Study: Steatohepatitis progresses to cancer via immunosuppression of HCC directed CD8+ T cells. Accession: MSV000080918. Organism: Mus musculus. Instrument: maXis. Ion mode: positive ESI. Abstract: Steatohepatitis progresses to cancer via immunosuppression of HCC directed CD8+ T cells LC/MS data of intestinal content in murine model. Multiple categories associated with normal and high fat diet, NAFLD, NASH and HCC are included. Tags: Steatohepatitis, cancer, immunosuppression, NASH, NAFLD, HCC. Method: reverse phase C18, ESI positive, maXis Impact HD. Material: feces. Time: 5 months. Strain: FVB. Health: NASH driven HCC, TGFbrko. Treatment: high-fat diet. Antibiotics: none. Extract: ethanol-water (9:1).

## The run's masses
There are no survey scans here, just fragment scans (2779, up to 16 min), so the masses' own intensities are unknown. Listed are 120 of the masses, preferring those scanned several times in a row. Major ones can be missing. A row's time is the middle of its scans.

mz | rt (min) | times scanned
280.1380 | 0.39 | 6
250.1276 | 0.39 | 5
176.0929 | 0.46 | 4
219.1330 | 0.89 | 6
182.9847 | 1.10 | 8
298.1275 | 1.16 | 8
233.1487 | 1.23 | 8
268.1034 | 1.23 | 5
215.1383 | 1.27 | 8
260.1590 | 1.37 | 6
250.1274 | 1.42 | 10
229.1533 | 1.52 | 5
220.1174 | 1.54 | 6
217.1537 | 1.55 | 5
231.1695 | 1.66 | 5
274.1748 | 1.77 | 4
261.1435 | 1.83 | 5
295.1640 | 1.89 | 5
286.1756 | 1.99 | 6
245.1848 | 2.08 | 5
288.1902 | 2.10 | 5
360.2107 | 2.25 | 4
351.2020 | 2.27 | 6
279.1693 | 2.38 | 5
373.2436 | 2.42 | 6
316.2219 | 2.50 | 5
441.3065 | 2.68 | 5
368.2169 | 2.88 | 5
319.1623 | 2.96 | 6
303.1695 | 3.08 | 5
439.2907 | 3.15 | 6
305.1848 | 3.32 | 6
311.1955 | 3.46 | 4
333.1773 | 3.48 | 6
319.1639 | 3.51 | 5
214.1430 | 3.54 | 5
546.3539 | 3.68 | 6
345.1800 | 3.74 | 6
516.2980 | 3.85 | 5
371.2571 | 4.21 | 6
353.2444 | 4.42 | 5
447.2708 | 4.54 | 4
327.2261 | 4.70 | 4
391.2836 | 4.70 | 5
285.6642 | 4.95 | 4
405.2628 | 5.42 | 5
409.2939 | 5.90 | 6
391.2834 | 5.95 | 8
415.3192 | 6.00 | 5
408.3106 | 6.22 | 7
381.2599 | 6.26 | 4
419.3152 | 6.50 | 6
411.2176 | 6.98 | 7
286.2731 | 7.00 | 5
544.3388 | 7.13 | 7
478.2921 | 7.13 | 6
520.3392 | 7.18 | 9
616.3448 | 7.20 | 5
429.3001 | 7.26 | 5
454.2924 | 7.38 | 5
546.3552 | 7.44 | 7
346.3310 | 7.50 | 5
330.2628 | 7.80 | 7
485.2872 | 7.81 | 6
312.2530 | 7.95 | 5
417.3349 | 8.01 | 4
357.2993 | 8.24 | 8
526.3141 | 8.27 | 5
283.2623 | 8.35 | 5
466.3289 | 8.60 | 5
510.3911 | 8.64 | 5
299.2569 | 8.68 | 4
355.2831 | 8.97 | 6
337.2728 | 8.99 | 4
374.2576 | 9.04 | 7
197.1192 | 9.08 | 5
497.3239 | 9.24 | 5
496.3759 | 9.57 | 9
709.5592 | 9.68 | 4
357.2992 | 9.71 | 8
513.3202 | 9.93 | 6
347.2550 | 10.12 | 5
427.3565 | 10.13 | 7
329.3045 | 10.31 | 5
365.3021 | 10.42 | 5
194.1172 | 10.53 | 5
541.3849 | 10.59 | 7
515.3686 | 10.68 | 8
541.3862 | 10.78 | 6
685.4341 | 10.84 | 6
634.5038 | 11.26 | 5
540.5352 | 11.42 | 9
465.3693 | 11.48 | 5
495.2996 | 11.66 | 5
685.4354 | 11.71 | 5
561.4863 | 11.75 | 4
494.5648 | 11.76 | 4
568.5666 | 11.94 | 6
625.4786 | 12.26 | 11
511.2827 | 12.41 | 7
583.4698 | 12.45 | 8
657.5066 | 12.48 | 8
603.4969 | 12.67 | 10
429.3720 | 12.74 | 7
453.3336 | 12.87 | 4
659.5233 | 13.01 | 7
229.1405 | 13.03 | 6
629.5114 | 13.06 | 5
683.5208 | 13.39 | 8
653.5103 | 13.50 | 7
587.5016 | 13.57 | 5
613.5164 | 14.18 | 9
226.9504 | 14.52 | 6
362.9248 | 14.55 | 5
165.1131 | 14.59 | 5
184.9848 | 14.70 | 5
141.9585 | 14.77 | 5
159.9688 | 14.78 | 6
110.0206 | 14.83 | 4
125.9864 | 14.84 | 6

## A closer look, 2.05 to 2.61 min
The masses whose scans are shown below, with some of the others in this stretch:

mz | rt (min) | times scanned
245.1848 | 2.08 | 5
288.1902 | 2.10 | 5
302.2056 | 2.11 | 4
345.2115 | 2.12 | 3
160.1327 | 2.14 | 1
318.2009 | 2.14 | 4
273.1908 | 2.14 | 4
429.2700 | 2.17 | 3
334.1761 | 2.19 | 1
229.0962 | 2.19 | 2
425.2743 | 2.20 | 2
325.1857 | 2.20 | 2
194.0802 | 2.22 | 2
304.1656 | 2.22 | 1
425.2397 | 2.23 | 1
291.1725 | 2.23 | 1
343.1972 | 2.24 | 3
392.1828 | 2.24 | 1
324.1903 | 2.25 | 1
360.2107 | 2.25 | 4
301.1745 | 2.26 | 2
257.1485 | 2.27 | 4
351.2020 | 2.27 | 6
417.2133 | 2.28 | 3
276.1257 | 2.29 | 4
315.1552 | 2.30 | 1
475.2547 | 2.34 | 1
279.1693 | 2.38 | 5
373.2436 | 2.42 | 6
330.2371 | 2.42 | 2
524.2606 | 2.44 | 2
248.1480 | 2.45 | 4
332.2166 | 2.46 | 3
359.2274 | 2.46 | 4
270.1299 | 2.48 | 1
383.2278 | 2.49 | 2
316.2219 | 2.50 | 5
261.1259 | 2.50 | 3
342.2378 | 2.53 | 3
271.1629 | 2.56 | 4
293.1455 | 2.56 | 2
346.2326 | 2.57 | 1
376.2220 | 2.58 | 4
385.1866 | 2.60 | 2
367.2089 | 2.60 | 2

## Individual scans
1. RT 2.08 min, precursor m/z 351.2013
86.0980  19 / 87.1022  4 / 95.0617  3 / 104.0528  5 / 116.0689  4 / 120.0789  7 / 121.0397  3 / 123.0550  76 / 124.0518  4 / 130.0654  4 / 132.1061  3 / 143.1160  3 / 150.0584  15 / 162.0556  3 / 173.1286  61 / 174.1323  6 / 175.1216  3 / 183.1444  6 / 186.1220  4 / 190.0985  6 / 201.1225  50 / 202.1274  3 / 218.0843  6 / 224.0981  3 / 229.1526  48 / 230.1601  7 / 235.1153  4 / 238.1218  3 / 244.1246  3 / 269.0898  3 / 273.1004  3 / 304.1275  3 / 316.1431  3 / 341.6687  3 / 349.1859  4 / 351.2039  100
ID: Tentative composition C17H27N4O4+.
Annotated peaks:
- 121.0397 C6H5N2O+
- 123.0550 C6H7N2O+
- 130.0654 C9H8N+
- 173.1286 C8H17N2O2+
- 201.1225 C9H17N2O3+
- 238.1218 C16H16NO+
- 351.2039 C17H27N4O4+ precursor

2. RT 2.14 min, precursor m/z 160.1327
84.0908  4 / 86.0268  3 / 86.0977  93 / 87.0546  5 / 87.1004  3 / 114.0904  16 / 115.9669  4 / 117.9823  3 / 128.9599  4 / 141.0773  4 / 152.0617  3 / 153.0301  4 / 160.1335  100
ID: The ion is C8H18NO2+. This scan alone may not settle the call.

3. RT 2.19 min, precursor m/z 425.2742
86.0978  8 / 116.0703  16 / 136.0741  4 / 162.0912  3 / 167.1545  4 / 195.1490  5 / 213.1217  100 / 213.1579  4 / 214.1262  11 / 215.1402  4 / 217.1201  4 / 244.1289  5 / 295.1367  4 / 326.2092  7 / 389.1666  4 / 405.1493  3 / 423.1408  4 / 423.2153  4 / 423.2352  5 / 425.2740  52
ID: Tentative composition C21H37N4O5+.
Annotated peaks:
- 116.0703 C5H10NO2+
- 195.1490 C11H19N2O+
- 213.1217 C10H17N2O3+
- 244.1289 C10H18N3O4+
- 425.2740 C21H37N4O5+ precursor
Ranked candidates for C21H36N4O5 [M+H]+:
- CC(C)CC(N)C(=O)NC(C(=O)N1CCCC1C(=O)N1CCCC1C(=O)O)C(C)C 0.20
- none of these 0.80

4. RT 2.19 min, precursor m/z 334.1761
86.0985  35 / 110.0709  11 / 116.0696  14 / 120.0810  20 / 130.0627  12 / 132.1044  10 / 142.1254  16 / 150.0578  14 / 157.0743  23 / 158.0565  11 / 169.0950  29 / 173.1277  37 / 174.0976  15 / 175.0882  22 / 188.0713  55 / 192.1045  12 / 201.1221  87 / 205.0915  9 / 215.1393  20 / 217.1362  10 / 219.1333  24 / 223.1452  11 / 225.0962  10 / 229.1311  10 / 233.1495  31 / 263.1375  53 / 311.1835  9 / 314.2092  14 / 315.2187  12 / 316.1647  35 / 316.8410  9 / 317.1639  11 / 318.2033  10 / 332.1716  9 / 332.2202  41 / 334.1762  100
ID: Formula candidates: C17H24N3O4+, score 0.35. Precursor loses H2O to 316.1647. Fragments with one fitting formula: 120.0810 C8H10N+, 116.0696 C5H10NO2+. Often a marker: 120.0810 (phenylalanine immonium); isomers are possible.

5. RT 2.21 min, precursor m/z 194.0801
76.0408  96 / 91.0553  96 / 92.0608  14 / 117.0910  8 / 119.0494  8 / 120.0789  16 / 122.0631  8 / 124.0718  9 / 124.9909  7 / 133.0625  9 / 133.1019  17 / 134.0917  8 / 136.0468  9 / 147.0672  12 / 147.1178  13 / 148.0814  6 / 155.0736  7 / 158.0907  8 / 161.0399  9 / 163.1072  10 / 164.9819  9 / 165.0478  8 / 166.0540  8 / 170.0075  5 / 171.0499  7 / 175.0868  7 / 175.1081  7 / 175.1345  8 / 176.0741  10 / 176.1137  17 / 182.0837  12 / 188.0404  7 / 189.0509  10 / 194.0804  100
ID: The ion is C10H12NO3+. This scan alone may not settle the call.

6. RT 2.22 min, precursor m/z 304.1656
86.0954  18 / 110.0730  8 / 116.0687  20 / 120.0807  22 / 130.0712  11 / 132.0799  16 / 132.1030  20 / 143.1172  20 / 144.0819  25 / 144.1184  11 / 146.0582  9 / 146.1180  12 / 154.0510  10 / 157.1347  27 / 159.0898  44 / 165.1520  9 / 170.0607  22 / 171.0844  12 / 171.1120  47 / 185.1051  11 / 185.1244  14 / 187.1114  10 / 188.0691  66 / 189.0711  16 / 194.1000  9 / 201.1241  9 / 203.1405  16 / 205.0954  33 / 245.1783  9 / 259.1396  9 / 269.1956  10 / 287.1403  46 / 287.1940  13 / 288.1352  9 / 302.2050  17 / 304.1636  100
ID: C16H22N3O3+; most likely C16H21N3O3 as [M+H]+. No structure assigned. Likely class: Carboxylic acids and derivatives.
Annotated peaks:
- 86.0954 C5H12N+
- 120.0807 C8H10N+
- 132.0799 C9H10N+
- 143.1172 C7H15N2O+
- 146.1180 C7H16NO2+
- 170.0607 C11H8NO+
- 171.1120 C8H15N2O2+
- 187.1114 C13H15O+
- 188.0691 C11H10NO2+
- 201.1241 C9H17N2O3+
- 203.1405 C12H17N3+•
- 287.1403 C16H19N2O3+ (NH3 lost)
- 288.1352 C15H18N3O3+ (CH4 lost)
- 304.1636 C16H22N3O3+ precursor
Ranked candidates for C16H21N3O3 [M+H]+:
- 2-(2-aminopentanoylamino)-3-(1H-indol-3-yl)propanoic acid, CCCC(N)C(=O)NC(Cc1c[nH]c2ccccc12)C(=O)O 0.21
- Val-trp, CC(C)C(N)C(=O)NC(Cc1c[nH]c2ccccc12)C(=O)O 0.18
- tryptophylvaline, CC(C)C(NC(=O)C(N)Cc1c[nH]c2ccccc12)C(=O)O 0.05
- none of these 0.56

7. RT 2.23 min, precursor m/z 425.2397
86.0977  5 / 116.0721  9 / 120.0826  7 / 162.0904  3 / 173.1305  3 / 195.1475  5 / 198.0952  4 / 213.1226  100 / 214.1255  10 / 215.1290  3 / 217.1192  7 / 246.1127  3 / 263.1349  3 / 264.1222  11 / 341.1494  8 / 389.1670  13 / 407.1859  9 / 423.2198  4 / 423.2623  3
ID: Tentative composition C20H33N4O6+. This scan alone may not settle the call.
Annotated peaks:
- 213.1226 C10H17N2O3+
- 217.1192 C9H17N2O4+
- 264.1222 C14H18NO4+

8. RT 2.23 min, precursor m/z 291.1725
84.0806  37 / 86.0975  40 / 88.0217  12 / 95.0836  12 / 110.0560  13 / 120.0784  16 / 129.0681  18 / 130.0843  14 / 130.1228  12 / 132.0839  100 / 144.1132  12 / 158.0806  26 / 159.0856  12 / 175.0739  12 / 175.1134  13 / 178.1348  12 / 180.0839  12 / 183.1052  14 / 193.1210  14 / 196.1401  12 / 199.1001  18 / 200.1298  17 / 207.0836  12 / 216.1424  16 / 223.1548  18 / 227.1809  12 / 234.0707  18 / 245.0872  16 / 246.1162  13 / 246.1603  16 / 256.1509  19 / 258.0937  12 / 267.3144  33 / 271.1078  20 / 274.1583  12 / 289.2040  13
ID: Precursor loses C2H7N to 246.1162. Fragments with one fitting formula: 130.1228 C7H16NO+, 84.0806 C5H10N+. Often a marker: 84.0806 (lysine or pipecolate immonium); isomers are possible.

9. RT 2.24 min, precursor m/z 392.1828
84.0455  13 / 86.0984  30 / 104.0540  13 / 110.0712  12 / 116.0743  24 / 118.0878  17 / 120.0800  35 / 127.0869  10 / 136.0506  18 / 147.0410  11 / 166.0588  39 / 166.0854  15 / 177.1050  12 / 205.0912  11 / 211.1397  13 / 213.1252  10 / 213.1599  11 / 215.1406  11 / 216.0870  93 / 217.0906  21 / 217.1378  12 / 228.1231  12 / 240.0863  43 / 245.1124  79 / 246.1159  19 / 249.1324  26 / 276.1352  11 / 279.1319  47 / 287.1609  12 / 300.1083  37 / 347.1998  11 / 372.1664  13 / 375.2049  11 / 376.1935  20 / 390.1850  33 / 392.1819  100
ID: Fragments with one fitting formula: 127.0869 C6H11N2O+, 120.0800 C8H10N+. Often a marker: 120.0800 (phenylalanine immonium); isomers are possible.

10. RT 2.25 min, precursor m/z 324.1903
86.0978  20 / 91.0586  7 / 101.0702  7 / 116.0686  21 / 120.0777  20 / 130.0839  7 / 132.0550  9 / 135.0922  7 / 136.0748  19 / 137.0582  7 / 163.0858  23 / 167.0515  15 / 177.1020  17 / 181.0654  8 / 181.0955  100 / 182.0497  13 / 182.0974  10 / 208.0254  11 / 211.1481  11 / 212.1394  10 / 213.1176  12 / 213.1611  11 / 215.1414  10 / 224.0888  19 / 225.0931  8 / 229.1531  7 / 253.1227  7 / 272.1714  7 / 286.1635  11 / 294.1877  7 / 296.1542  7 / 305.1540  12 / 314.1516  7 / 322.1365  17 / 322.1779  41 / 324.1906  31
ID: Tentative composition C16H26N3O4+. The call may need more than this one scan.

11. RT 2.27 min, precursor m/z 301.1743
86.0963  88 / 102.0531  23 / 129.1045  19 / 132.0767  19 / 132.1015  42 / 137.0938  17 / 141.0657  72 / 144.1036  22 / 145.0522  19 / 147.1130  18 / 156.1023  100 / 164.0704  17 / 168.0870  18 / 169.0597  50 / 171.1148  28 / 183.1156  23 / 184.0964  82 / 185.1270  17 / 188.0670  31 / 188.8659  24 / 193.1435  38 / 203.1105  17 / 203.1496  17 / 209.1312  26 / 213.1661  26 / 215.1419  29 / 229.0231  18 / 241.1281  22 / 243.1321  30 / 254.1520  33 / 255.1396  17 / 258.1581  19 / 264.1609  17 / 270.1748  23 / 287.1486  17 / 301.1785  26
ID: Tentative composition C14H25N2O5+. The call may need more than this one scan.
Annotated peaks:
- 86.0963 C5H12N+
- 132.1015 C6H14NO2+
- 141.0657 C6H9N2O2+
- 145.0522 C9H7NO+•
- 147.1130 C6H15N2O2+
- 156.1023 C8H14NO2+
- 164.0704 C9H10NO2+
- 168.0870 C5H14NO5+
- 169.0597 C7H9N2O3+
- 184.0964 C9H14NO3+
- 185.1270 C9H17N2O2+
- 193.1435 C9H21O4+
- 243.1321 C11H19N2O4+ (C3H6O lost)
- 301.1785 C14H25N2O5+ precursor

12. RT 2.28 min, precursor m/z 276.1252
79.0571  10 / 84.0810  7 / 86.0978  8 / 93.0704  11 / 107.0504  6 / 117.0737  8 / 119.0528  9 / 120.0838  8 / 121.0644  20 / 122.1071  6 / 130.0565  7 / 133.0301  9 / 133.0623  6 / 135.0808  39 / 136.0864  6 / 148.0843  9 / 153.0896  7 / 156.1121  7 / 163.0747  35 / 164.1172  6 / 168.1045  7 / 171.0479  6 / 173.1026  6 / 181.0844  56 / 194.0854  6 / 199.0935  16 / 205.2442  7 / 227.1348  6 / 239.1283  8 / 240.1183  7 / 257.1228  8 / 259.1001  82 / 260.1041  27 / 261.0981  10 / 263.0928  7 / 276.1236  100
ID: Formula candidates: C12H22NO4S+, score 0.90. If C12H22NO4S+: fragments: 259.1001 C12H19O4S+, 194.0854 C7H16NO3S+, 181.0844 C10H13O3+, 171.0479 C8H11O2S+, 163.0747 C10H11O2+, 135.0808 C9H11O+, 121.0644 C8H9O+, 119.0528 C5H11OS+, 117.0737 C6H13S+, 93.0704 C7H9+. Precursor loses NH3 to 259.1001.

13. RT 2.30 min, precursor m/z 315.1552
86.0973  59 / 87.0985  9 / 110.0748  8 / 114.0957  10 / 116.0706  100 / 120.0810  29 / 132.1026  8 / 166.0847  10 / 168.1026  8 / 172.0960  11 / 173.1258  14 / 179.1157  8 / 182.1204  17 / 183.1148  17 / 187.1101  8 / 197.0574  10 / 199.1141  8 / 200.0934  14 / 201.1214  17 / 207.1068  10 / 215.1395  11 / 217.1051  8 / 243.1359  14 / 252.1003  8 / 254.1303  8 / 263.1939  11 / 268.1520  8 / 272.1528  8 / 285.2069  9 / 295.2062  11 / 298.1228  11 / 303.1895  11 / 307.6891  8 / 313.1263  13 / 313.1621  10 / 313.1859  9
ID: Tentative composition C14H23N2O6+.

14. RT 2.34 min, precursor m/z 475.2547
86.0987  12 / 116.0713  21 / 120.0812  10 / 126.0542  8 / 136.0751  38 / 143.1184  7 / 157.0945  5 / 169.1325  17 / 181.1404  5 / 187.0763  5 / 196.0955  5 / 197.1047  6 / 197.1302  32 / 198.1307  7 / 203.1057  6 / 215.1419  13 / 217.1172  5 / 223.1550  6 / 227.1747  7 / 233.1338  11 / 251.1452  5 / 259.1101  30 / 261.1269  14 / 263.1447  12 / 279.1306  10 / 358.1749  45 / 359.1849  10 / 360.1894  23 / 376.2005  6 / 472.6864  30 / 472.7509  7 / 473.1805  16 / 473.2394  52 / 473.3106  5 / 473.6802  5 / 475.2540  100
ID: C24H35N4O6+; most likely C24H34N4O6 as [M+H]+. No structure assigned. This scan alone may not settle the call.
Annotated peaks:
- 116.0713 C5H10NO2+
- 120.0812 C8H10N+
- 126.0542 C6H8NO2+
- 136.0751 C8H10NO+
- 143.1184 C7H15N2O+
- 169.1325 C9H17N2O+
- 196.0955 C10H14NO3+
- 197.1047 C10H15NO3+•
- 203.1057 C13H15O2+
- 215.1419 C15H19O+
- 217.1172 C9H17N2O4+
- 227.1747 C12H23N2O2+
- 261.1269 C19H17O+
- 279.1306 C9H19N4O6+
- 358.1749 C19H24N3O4+
- 360.1894 C19H26N3O4+
- 376.2005 C23H26N3O2+
- 475.2540 C24H35N4O6+ precursor
Ranked candidates for C24H34N4O6 [M+H]+:
- CC(C)C(N)C(=O)N1CCCC1C(=O)NC(Cc1ccc(O)cc1)C(=O)N1CCCC1C(=O)O (in silico) 0.07
- CC(C)C(NC(=O)C1CCCN1C(=O)C(N)Cc1ccc(O)cc1)C(=O)N1CCCC1C(=O)O (in silico) 0.03
- none of these 0.90

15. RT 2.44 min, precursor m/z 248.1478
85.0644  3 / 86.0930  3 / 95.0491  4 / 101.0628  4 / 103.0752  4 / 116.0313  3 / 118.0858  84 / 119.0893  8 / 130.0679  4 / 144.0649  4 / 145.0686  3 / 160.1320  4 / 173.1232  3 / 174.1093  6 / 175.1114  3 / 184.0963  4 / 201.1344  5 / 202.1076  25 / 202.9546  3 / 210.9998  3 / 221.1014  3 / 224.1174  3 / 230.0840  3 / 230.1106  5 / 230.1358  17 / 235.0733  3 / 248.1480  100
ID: Tentative composition C11H22NO5+. This scan alone may not settle the call.
Annotated peaks:
- 95.0491 C6H7O+
- 103.0752 C5H11O2+
- 118.0858 C5H12NO2+
- 144.0649 C6H10NO3+
- 160.1320 C8H18NO2+ (C3H4O3 lost)
- 184.0963 C9H14NO3+
- 202.1076 C9H16NO4+ (C2H6O lost)
- 248.1480 C11H22NO5+ precursor

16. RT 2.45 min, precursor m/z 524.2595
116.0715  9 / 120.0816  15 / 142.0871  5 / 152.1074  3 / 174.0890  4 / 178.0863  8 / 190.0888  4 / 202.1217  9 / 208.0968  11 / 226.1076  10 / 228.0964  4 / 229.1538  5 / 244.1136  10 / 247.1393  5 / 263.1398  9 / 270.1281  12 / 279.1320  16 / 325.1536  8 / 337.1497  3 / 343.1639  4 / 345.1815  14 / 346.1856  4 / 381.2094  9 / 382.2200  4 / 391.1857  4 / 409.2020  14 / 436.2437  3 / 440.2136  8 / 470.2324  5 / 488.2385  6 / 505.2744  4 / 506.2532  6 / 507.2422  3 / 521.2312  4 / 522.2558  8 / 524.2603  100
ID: Precursor loses 2 H2O to 488.2385. Fragments with one fitting formula: 152.1074 C9H14NO+, 120.0816 C8H10N+. Often a marker: 120.0816 (phenylalanine immonium); isomers are possible.

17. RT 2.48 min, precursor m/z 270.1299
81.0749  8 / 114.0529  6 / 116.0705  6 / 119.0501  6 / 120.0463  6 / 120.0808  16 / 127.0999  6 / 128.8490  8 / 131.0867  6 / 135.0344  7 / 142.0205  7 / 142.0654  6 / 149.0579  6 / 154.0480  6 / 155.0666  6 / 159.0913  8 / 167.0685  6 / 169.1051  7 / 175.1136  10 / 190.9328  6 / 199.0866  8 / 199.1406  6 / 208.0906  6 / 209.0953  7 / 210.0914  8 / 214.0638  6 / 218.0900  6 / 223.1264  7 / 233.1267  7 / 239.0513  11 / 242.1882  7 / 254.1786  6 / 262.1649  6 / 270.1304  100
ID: Tentative composition C11H21NNaO5+. This ion alone may not settle the call.

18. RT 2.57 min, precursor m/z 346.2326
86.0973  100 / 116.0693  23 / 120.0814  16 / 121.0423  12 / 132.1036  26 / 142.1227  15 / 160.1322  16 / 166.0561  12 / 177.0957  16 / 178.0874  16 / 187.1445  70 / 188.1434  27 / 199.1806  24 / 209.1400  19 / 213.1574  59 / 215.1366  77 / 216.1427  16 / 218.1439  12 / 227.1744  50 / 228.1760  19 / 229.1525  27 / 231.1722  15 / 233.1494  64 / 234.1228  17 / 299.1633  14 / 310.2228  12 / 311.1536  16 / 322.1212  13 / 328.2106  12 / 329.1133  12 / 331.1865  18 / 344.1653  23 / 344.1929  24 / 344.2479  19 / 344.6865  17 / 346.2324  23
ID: The ion is C16H32N3O5+. This scan alone may not settle the call.

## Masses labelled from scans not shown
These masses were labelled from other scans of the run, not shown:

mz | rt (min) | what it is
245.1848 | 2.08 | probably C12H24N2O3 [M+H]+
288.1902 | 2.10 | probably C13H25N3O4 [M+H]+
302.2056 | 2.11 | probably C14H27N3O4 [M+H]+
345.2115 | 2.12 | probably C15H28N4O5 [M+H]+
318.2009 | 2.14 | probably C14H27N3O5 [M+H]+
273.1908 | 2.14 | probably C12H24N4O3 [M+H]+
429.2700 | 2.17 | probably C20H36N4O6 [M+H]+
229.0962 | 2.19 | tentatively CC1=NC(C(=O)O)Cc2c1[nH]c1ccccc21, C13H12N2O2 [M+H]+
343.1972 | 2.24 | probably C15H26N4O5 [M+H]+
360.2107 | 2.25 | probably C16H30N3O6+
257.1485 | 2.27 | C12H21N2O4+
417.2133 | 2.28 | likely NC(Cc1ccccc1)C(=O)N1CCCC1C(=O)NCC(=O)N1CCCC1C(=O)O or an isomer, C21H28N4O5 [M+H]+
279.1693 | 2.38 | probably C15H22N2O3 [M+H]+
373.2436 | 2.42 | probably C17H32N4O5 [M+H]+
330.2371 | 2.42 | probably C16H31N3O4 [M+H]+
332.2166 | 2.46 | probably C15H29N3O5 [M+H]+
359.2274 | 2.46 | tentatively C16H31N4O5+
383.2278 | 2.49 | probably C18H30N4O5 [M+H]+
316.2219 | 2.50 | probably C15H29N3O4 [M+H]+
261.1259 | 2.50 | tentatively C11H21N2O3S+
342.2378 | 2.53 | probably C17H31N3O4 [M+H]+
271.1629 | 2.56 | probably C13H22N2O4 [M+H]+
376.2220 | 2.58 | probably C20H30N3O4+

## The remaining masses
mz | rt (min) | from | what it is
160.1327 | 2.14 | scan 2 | probably C8H18NO2+
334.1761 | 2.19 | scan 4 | unknown
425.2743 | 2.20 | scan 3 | tentatively C21H37N4O5+
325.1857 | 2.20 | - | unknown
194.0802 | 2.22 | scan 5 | probably C10H12NO3+
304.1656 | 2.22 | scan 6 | probably C16H21N3O3 [M+H]+
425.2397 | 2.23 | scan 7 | tentatively C20H33N4O6+
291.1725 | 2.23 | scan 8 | unknown
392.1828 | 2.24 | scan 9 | unknown
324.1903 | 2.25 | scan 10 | tentatively C16H26N3O4+
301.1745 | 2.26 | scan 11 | tentatively C14H25N2O5+
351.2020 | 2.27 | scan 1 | tentatively C17H27N4O4+
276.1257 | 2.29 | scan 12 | unknown
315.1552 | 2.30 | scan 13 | tentatively C14H23N2O6+
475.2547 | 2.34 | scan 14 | probably C24H34N4O6 [M+H]+
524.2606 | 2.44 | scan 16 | unknown
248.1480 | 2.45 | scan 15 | tentatively C11H22NO5+
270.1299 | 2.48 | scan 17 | tentatively C11H21NNaO5+
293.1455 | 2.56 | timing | probably [M+Na]+ of the molecule that gives 271.1629 (C13H22N2O4)
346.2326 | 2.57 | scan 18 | probably C16H32N3O5+
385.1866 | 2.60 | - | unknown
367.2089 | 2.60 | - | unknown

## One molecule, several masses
- At 2.56 min, 2 masses probably come from one molecule, C13H22N2O4: 271.1629 [M+H]+ and 293.1455 [M+Na]+.